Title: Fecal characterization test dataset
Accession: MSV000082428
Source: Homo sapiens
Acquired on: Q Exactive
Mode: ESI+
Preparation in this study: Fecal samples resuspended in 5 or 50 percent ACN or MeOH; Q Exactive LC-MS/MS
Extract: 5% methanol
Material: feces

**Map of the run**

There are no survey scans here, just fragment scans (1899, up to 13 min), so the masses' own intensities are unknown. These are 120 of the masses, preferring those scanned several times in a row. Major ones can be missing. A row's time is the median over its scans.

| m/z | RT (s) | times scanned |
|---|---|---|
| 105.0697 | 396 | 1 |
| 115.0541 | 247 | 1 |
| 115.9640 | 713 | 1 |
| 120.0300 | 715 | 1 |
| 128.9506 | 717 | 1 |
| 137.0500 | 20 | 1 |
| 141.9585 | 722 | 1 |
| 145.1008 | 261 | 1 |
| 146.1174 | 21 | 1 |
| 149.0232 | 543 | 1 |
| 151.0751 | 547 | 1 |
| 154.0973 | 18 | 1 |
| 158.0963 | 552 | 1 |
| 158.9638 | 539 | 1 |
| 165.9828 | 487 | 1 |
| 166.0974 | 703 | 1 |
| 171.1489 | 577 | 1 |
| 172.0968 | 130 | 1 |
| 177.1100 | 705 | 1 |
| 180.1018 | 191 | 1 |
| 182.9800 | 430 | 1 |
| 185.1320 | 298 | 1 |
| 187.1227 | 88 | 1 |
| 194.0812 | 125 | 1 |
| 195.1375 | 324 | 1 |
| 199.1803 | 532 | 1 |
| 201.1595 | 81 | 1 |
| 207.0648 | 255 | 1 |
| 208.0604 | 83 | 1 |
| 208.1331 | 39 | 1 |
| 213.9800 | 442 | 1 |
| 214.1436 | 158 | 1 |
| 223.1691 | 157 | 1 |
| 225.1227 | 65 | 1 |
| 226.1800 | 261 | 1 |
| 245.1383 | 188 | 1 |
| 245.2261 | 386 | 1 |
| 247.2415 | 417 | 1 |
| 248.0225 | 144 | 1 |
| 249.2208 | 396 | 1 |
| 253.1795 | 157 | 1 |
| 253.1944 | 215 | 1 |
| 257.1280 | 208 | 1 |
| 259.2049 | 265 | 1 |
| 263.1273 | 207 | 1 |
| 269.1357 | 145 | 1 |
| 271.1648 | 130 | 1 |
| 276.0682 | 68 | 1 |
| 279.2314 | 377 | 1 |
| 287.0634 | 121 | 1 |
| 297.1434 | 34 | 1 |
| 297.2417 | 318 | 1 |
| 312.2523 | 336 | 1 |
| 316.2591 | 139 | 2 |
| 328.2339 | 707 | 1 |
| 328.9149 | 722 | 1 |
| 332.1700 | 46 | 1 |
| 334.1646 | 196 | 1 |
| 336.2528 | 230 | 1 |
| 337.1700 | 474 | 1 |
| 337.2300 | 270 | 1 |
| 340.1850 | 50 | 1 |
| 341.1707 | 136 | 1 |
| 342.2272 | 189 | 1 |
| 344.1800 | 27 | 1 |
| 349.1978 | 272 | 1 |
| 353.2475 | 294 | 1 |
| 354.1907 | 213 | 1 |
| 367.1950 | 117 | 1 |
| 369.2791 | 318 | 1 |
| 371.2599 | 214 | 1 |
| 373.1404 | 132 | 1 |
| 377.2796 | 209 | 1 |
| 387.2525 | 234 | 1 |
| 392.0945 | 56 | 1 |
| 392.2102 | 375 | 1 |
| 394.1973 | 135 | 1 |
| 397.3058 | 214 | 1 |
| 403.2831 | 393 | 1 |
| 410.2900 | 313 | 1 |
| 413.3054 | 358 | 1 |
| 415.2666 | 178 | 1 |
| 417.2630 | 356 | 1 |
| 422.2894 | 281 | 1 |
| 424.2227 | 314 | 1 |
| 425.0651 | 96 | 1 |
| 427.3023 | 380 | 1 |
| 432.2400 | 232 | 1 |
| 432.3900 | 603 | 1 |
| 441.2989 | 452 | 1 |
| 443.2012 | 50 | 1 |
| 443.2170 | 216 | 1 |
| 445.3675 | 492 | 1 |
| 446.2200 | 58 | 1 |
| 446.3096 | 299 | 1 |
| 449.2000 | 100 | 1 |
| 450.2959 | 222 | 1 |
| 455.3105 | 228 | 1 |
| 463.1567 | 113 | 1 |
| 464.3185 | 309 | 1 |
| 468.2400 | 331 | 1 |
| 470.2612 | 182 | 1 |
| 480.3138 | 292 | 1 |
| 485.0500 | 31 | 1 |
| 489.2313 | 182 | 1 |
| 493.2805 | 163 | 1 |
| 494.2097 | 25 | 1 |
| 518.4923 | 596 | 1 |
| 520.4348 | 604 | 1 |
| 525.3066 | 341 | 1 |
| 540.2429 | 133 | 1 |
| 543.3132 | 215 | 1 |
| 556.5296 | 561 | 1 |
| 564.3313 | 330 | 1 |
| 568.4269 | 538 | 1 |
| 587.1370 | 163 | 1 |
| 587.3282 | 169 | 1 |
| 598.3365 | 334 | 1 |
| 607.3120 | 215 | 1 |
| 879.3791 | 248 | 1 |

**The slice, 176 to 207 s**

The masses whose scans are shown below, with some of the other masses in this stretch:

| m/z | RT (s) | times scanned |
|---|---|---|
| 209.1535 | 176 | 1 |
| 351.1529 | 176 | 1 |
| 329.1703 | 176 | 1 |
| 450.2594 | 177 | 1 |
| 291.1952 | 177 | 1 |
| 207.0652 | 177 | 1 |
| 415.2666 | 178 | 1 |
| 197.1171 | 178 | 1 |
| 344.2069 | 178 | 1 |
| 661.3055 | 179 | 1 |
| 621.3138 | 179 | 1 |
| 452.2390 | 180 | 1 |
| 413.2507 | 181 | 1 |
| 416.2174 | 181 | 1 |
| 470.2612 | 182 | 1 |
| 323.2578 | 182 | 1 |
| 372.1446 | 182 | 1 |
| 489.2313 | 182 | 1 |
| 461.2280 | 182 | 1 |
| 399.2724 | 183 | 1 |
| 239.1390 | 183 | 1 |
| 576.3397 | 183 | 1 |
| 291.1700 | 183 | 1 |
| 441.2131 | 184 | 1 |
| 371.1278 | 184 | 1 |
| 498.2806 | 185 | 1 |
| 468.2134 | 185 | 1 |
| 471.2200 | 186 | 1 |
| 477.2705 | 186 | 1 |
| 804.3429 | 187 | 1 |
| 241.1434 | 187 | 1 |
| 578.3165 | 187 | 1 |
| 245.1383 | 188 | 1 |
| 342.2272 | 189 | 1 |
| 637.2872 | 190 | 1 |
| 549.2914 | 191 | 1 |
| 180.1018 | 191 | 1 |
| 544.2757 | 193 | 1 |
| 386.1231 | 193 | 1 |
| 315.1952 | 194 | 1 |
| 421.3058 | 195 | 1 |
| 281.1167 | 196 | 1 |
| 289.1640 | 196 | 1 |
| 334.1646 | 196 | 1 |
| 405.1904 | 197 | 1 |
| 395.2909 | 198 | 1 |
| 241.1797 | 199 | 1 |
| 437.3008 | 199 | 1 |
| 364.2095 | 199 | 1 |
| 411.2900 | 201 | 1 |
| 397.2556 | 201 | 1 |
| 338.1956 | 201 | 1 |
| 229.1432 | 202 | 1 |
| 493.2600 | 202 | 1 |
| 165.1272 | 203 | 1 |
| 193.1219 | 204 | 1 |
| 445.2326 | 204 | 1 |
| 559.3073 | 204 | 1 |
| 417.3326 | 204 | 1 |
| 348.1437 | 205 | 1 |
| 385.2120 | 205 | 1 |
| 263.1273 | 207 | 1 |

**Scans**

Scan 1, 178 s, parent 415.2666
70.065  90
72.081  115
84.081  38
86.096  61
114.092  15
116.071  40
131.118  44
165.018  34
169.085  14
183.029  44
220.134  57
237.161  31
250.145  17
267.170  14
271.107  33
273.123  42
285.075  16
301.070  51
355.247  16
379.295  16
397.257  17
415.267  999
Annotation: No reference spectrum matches. Formula: undetermined. Neutral losses: H2O to 397.257, C2H4O2 to 355.247. By mass alone: 131.118 C6H15N2O+, 116.071 C5H10NO2+, 114.092 C6H12NO+, 86.096 C5H12N+, 84.081 C5H10N+, 72.081 C4H10N+, 70.065 C4H8N+. Possible markers: 86.096 (leucine or isoleucine immonium), 84.081 (lysine or pipecolate immonium), 70.065 (proline immonium).

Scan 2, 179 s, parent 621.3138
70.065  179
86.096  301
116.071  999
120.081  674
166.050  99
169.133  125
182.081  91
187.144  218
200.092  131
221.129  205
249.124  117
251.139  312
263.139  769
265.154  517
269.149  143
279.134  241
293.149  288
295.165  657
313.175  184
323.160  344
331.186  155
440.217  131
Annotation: Ion C30H45N4O10+, likely [M+H]+ of C30H44N4O10; structure open.
Peak formulas, by exact mass:
  440.217 C24H30N3O5+
  331.186 C15H27N2O6+
  323.160 C16H23N2O5+
  313.175 C15H25N2O5+
  295.165 C15H23N2O4+
  293.149 C15H21N2O4+
  279.134 C14H19N2O4+
  269.149 C13H21N2O4+
  265.154 C14H21N2O3+
  263.139 C14H19N2O3+
  251.139 C13H19N2O3+
  249.124 C13H17N2O3+
  221.129 C12H17N2O2+
  200.092 C9H14NO4+
  187.144 C9H19N2O2+
  182.081 C9H12NO3+
  169.133 C9H17N2O+
  166.050 C8H8NO3+
  120.081 C8H10N+
  116.071 C5H10NO2+
  86.096 C5H12N+
  70.065 C4H8N+

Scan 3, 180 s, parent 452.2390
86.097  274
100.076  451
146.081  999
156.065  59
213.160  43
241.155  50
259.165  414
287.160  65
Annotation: Ion C22H34N3O7+, likely [M+H]+ of C22H33N3O7; structure open. Likely class: Carboxylic acids and derivatives.
Peak formulas, by exact mass:
  287.160 C13H23N2O5+
  259.165 C12H23N2O4+
  241.155 C12H21N2O3+
  213.160 C11H21N2O2+
  156.065 C7H10NO3+
  146.081 C6H12NO3+
  100.076 C5H10NO+
  86.097 C5H12N+

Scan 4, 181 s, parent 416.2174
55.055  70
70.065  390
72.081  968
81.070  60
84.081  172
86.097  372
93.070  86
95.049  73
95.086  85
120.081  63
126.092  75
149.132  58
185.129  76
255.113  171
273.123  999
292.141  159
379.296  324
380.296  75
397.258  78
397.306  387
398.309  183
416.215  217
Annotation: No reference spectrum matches. Ranked ion formulas (unconfirmed): C22H30N3O5+ 0.40. By mass alone: 126.092 C7H12NO+, 120.081 C8H10N+, 95.086 C7H11+, 95.049 C6H7O+, 93.070 C7H9+, 86.097 C5H12N+, 84.081 C5H10N+, 81.070 C6H9+, 72.081 C4H10N+, 70.065 C4H8N+, 55.055 C4H7+. Possible markers: 86.097 (leucine or isoleucine immonium), 84.081 (lysine or pipecolate immonium), 70.065 (proline immonium).

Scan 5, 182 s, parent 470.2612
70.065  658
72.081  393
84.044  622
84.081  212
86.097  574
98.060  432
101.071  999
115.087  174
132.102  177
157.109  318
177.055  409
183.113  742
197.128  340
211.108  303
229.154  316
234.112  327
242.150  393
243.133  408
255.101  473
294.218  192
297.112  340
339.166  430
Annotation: Tentative composition C21H36N5O7+.
Peak formulas, by exact mass:
  339.166 C15H23N4O5+
  297.112 C18H17O4+
  294.218 C16H28N3O2+
  255.101 C16H15O3+
  243.133 C11H19N2O4+
  242.150 C11H20N3O3+
  234.112 C13H16NO3+
  229.154 C11H21N2O3+
  211.108 C10H15N2O3+
  197.128 C10H17N2O2+
  183.113 C9H15N2O2+
  177.055 C10H9O3+
  132.102 C6H14NO2+
  115.087 C5H11N2O+
  101.071 C4H9N2O+
  98.060 C5H8NO+
  86.097 C5H12N+
  84.081 C5H10N+
  84.044 C4H6NO+
  72.081 C4H10N+
  70.065 C4H8N+

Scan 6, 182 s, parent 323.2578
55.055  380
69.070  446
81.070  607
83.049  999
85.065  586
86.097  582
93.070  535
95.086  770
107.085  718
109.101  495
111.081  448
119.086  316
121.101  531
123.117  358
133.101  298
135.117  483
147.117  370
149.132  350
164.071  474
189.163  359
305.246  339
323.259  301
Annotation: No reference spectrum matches. Formula: undetermined. By mass alone: 149.132 C11H17+, 147.117 C11H15+, 135.117 C10H15+, 133.101 C10H13+, 123.117 C9H15+, 121.101 C9H13+, 119.086 C9H11+, 111.081 C7H11O+, 109.101 C8H13+, 107.085 C8H11+, 95.086 C7H11+, 93.070 C7H9+, 86.097 C5H12N+, 85.065 C5H9O+, 83.049 C5H7O+, 81.070 C6H9+, 69.070 C5H9+, 55.055 C4H7+. Possible markers: 86.097 (leucine or isoleucine immonium).

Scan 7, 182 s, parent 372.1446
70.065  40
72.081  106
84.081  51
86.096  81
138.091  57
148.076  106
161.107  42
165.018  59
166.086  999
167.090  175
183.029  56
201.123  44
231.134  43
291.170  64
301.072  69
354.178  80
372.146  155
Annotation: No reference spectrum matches. Formula: undetermined. By mass alone: 166.086 C9H12NO2+, 138.091 C8H12NO+, 86.096 C5H12N+, 84.081 C5H10N+, 72.081 C4H10N+.

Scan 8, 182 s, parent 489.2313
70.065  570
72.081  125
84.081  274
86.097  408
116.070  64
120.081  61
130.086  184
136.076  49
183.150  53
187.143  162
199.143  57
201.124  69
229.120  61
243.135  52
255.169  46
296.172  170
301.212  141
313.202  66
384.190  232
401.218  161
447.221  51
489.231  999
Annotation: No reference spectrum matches. Formula: undetermined. By mass alone: 136.076 C8H10NO+, 130.086 C6H12NO2+, 120.081 C8H10N+, 116.070 C5H10NO2+, 86.097 C5H12N+, 84.081 C5H10N+, 72.081 C4H10N+, 70.065 C4H8N+. Possible markers: 86.097 (leucine or isoleucine immonium), 84.081 (lysine or pipecolate immonium), 70.065 (proline immonium).

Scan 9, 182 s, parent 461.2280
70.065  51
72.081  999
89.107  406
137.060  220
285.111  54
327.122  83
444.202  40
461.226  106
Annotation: Tentative composition C24H33N2O7+. Another ion of the same compound would help confirm this.
Peak formulas, by exact mass:
  461.226 precursor
  444.202 C24H30NO7+
  327.122 C19H19O5+
  285.111 C17H17O4+
  137.060 C8H9O2+
  89.107 C4H13N2+
  72.081 C4H10N+
  70.065 C4H8N+

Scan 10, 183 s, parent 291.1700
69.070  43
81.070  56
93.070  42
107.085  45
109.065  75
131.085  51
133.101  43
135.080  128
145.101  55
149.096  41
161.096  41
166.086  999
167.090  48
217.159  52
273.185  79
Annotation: Tentative composition C16H23N2O3+.
Peak formulas, by exact mass:
  217.159 C15H21O+
  166.086 C9H12NO2+
  161.096 C11H13O+
  149.096 C10H13O+
  145.101 C11H13+
  135.080 C9H11O+
  133.101 C10H13+
  131.085 C10H11+
  109.065 C7H9O+
  107.085 C8H11+
  93.070 C7H9+
  81.070 C6H9+
  69.070 C5H9+

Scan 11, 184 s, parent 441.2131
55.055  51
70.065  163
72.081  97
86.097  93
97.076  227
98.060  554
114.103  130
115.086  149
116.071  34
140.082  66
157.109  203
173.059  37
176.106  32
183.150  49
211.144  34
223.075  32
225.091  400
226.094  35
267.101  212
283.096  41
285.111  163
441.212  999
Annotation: Ion C23H29N4O5+, likely [M+H]+ of C23H28N4O5; structure open.
Ranked candidates for C23H28N4O5 [M+H]+:
  N=C(N)NCCCCNC(=O)C1c2cc(CCC(=O)O)ccc2OC1c1ccc(O)cc1 (in silico) (13%)
  N=C(N)NCCCCNC(=O)C1C(c2ccc(O)cc2)C(C(=O)O)C1c1ccc(O)cc1 (in silico) (3%)
  not listed (84%)
Peak formulas, by exact mass:
  441.212 precursor
  285.111 C17H17O4+
  283.096 C17H15O4+
  267.101 C17H15O3+
  225.091 C15H13O2+
  223.075 C15H11O2+
  211.144 C11H19N2O2+
  183.150 C10H19N2O+
  176.106 C11H14NO+
  173.059 C11H9O2+
  157.109 C6H13N4O+
  140.082 C6H10N3O+
  116.071 C5H10NO2+
  115.086 C5H11N2O+
  114.103 C5H12N3+
  98.060 C5H8NO+
  97.076 C5H9N2+
  86.097 C5H12N+
  72.081 C4H10N+
  70.065 C4H8N+
  55.055 C4H7+

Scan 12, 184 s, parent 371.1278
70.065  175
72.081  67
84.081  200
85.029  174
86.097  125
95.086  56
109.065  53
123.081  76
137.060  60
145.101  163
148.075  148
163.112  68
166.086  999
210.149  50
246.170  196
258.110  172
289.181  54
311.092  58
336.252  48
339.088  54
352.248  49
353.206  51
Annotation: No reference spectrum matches. Formula: undetermined. By mass alone: 166.086 C9H12NO2+, 163.112 C11H15O+, 145.101 C11H13+, 137.060 C8H9O2+, 123.081 C8H11O+, 109.065 C7H9O+, 95.086 C7H11+, 86.097 C5H12N+, 85.029 C4H5O2+, 84.081 C5H10N+, 72.081 C4H10N+, 70.065 C4H8N+. Possible markers: 84.081 (lysine or pipecolate immonium), 70.065 (proline immonium).

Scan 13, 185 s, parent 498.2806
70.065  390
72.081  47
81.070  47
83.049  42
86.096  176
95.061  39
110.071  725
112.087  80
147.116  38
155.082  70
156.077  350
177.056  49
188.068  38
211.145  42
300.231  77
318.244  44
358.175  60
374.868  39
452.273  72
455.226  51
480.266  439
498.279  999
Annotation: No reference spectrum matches. Formula: undetermined. By mass alone: 156.077 C6H10N3O2+, 155.082 C7H11N2O2+, 147.116 C11H15+, 112.087 C5H10N3+, 110.071 C5H8N3+, 95.061 C5H7N2+, 86.096 C5H12N+, 83.049 C5H7O+, 81.070 C6H9+, 72.081 C4H10N+, 70.065 C4H8N+. Possible markers: 110.071 (histidine immonium), 86.096 (leucine or isoleucine immonium), 70.065 (proline immonium).

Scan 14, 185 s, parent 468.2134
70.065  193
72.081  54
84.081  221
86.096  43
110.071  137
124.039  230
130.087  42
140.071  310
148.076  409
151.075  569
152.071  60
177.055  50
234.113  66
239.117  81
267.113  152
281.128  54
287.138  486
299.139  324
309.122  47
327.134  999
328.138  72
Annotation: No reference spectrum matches. Formula: undetermined. By mass alone: 152.071 C8H10NO2+, 151.075 C9H11O2+, 140.071 C7H10NO2+, 124.039 C6H6NO2+, 110.071 C5H8N3+, 84.081 C5H10N+, 72.081 C4H10N+, 70.065 C4H8N+. Possible markers: 84.081 (lysine or pipecolate immonium), 70.065 (proline immonium).

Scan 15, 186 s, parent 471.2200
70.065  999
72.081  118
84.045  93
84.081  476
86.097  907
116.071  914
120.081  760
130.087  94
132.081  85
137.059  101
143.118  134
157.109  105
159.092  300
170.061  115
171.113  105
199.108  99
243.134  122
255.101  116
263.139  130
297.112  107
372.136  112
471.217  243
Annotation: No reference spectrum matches. Formula: undetermined. By mass alone: 171.113 C8H15N2O2+, 159.092 C10H11N2+, 157.109 C6H13N4O+, 143.118 C7H15N2O+, 132.081 C9H10N+, 130.087 C6H12NO2+, 120.081 C8H10N+, 116.071 C5H10NO2+, 86.097 C5H12N+, 84.081 C5H10N+, 84.045 C4H6NO+, 72.081 C4H10N+, 70.065 C4H8N+. Possible markers: 159.092 (tryptophan immonium), 120.081 (phenylalanine immonium), 86.097 (leucine or isoleucine immonium).

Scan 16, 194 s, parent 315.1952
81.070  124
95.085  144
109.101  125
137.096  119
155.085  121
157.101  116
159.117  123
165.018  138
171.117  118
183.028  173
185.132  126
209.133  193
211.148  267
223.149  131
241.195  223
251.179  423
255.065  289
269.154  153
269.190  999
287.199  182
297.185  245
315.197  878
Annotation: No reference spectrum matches. Formula: undetermined. Neutral losses: H2O to 297.185, CH2O2 to 269.190, CH2O2 + H2O to 251.179, C2H2O3 to 241.195. By mass alone: 171.117 C13H15+, 159.117 C12H15+, 157.101 C12H13+, 155.085 C12H11+, 137.096 C9H13O+, 109.101 C8H13+, 95.085 C7H11+, 81.070 C6H9+.

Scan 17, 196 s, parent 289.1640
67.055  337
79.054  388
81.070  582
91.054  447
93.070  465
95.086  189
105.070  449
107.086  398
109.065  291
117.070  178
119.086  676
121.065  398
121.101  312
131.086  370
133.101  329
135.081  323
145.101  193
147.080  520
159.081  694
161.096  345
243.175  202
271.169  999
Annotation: Tentative composition C14H25O6+. Another ion of the same compound would help confirm this.
Peak formulas, by exact mass:
  161.096 C11H13O+
  159.081 C11H11O+
  147.080 C10H11O+
  145.101 C11H13+
  135.081 C9H11O+
  133.101 C10H13+
  131.086 C10H11+
  121.101 C9H13+
  121.065 C8H9O+
  119.086 C9H11+
  117.070 C9H9+
  109.065 C7H9O+
  107.086 C8H11+
  105.070 C8H9+
  95.086 C7H11+
  93.070 C7H9+
  91.054 C7H7+
  81.070 C6H9+
  79.054 C6H7+
  67.055 C5H7+

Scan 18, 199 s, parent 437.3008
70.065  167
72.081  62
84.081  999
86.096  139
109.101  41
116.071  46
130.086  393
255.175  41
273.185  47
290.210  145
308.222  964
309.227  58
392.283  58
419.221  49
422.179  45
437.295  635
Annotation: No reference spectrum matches. Ranked ion formulas (unconfirmed): C24H41N2O5+ 0.56. Under C24H41N2O5+: assigned ions: 308.222 C18H30NO3+, 273.185 C18H25O2+, 130.086 C6H12NO2+, 116.071 C5H10NO2+, 109.101 C8H13+, 86.096 C5H12N+, 84.081 C5H10N+, 72.081 C4H10N+, 70.065 C4H8N+.

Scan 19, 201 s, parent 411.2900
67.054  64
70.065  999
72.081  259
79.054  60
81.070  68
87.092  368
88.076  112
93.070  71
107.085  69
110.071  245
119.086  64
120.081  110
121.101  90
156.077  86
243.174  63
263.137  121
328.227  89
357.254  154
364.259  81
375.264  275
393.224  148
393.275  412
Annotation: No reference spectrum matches. Formula: undetermined. By mass alone: 156.077 C6H10N3O2+, 121.101 C9H13+, 120.081 C8H10N+, 119.086 C9H11+, 110.071 C5H8N3+, 107.085 C8H11+, 93.070 C7H9+, 88.076 C4H10NO+, 87.092 C4H11N2+, 81.070 C6H9+, 79.054 C6H7+, 72.081 C4H10N+, 70.065 C4H8N+, 67.054 C5H7+. Possible markers: 110.071 (histidine immonium), 70.065 (proline immonium).

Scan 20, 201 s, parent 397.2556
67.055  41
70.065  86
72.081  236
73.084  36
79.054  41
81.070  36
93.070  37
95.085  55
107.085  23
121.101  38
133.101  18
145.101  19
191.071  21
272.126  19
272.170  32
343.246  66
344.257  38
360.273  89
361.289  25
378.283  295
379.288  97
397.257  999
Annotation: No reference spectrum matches. Formula: undetermined. By mass alone: 145.101 C11H13+, 133.101 C10H13+, 121.101 C9H13+, 107.085 C8H11+, 95.085 C7H11+, 93.070 C7H9+, 81.070 C6H9+, 79.054 C6H7+, 72.081 C4H10N+, 70.065 C4H8N+, 67.055 C5H7+. Possible markers: 70.065 (proline immonium).

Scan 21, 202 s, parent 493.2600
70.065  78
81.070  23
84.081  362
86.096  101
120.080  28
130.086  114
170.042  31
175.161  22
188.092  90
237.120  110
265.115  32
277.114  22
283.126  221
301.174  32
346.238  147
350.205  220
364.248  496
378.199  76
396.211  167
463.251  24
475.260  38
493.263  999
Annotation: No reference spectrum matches. Formula: undetermined. By mass alone: 130.086 C6H12NO2+, 120.080 C8H10N+, 86.096 C5H12N+, 84.081 C5H10N+, 70.065 C4H8N+. Possible markers: 86.096 (leucine or isoleucine immonium), 84.081 (lysine or pipecolate immonium), 70.065 (proline immonium).

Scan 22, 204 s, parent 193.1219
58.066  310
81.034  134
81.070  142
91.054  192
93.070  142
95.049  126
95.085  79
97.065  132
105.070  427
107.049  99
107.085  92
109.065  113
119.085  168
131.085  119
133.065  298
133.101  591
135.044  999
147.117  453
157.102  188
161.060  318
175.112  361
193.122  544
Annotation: [M+H-H2O]+ of C12H18O3; a weak lead is Jasmonic acid, CCC=CCC1C(=O)CCC1CC(=O)O or something close to it.
Ranked candidates for C12H18O3 [M+H-H2O]+:
  Jasmonic acid, CCC=CCC1C(=O)CCC1CC(=O)O (14%)
  not listed (86%)
Peak formulas, by exact mass:
  193.122 precursor
  175.112 C12H15O+
  157.102 C12H13+
  147.117 C11H15+
  135.044 C8H7O2+
  133.101 C10H13+
  133.065 C9H9O+
  131.085 C10H11+
  119.085 C9H11+
  109.065 C7H9O+
  107.085 C8H11+
  107.049 C7H7O+
  105.070 C8H9+
  97.065 C6H9O+
  95.085 C7H11+
  95.049 C6H7O+
  93.070 C7H9+
  91.054 C7H7+
  81.070 C6H9+
  81.034 C5H5O+

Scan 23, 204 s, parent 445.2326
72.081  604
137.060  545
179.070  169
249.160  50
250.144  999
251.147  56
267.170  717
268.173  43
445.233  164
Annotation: Tentatively JBIR-94, COc1cc(CCC(=O)NCCCCNC(=O)CCc2ccc(O)c(OC)c2)ccc1O (C24H32N2O6, [M+H]+). Likely class: Phenols.
Ranked candidates for C24H32N2O6 [M+H]+:
  JBIR-94, COc1cc(CCC(=O)NCCCCNC(=O)CCc2ccc(O)c(OC)c2)ccc1O (70%)
  not listed (30%)
Peak formulas, by exact mass:
  445.233 precursor
  267.170 C14H23N2O3+
  250.144 C14H20NO3+
  249.160 C14H21N2O2+
  179.070 C10H11O3+
  137.060 C8H9O2+
  72.081 C4H10N+

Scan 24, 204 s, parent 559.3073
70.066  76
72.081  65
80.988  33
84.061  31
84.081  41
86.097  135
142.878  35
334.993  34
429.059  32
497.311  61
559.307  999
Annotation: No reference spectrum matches. Formula: undetermined. By mass alone: 86.097 C5H12N+, 72.081 C4H10N+, 70.066 C4H8N+. Possible markers: 86.097 (leucine or isoleucine immonium), 70.066 (proline immonium).

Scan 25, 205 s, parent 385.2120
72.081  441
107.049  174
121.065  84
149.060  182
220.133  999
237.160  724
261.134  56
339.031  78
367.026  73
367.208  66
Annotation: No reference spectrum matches. Ranked ion formulas (unconfirmed): C22H29N2O4+ 0.62. The first would be C22H28N2O4 as [M+H]+. Under C22H29N2O4+: fragment formulas: 237.160 C13H21N2O2+, 220.133 C13H18NO2+, 149.060 C9H9O2+, 121.065 C8H9O+, 107.049 C7H7O+, 72.081 C4H10N+.

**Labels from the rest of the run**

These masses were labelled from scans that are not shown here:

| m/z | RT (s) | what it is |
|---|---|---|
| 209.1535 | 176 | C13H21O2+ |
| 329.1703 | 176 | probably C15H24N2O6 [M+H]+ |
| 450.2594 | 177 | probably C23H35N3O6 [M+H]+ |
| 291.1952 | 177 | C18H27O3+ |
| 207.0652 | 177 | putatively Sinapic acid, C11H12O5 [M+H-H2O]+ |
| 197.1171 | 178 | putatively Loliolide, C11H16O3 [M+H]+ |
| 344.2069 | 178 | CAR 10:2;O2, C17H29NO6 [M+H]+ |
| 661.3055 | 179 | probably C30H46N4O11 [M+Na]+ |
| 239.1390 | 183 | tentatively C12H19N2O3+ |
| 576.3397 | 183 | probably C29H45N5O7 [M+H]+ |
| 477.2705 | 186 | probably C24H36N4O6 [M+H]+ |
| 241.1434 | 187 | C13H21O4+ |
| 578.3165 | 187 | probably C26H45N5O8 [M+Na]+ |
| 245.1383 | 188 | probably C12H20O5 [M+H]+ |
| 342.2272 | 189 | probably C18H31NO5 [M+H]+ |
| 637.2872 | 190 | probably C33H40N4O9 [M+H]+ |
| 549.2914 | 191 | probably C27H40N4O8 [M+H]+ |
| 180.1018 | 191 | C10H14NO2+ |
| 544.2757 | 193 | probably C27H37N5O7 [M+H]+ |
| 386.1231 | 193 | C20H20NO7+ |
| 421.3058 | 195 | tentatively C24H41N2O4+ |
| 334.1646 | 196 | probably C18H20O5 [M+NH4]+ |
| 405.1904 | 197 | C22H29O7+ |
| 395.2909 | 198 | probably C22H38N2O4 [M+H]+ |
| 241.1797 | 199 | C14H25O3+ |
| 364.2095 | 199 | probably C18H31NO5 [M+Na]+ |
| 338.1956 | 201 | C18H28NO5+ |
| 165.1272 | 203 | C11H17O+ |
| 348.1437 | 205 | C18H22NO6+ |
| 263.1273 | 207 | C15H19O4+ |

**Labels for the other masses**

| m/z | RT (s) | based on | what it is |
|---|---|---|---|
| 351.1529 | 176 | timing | probably [M+Na]+ of the molecule that gives 329.1703 (C15H24N2O6) |
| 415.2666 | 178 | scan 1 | unlabelled |
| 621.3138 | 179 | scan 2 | probably C30H44N4O10 [M+H]+ |
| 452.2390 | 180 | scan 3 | probably C22H33N3O7 [M+H]+ |
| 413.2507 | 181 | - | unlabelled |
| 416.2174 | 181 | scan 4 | unlabelled |
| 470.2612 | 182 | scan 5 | tentatively C21H36N5O7+ |
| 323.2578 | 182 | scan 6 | unlabelled |
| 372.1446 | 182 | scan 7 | unlabelled |
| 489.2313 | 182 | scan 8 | unlabelled |
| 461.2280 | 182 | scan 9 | tentatively C24H33N2O7+ |
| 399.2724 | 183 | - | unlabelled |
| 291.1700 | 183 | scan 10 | tentatively C16H23N2O3+ |
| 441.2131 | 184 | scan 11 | probably C23H28N4O5 [M+H]+ |
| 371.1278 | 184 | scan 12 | unlabelled |
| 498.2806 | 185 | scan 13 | unlabelled |
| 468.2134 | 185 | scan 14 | unlabelled |
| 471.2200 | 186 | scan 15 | unlabelled |
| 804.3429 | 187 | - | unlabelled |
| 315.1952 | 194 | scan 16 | unlabelled |
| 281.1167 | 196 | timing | probably [M+H-2H2O]+ of the molecule that gives 334.1646 (C18H20O5) |
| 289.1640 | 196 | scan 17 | tentatively C14H25O6+ |
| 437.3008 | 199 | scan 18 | unlabelled |
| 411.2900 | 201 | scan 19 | unlabelled |
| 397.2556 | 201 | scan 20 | unlabelled |
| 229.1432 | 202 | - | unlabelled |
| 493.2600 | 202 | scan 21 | unlabelled |
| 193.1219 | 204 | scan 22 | tentatively Jasmonic acid or an isomer, C12H18O3 [M+H-H2O]+ |
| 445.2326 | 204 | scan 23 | tentatively JBIR-94, C24H32N2O6 [M+H]+ |
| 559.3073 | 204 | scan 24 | unlabelled |
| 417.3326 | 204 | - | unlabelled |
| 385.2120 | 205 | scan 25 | unlabelled |

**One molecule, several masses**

- At 176 s, 2 masses probably come from one molecule, C15H24N2O6: 329.1703 [M+H]+ and 351.1529 [M+Na]+.
- At 196 s, 2 masses probably come from one molecule, C18H20O5: 334.1646 [M+NH4]+ and 281.1167 [M+H-2H2O]+.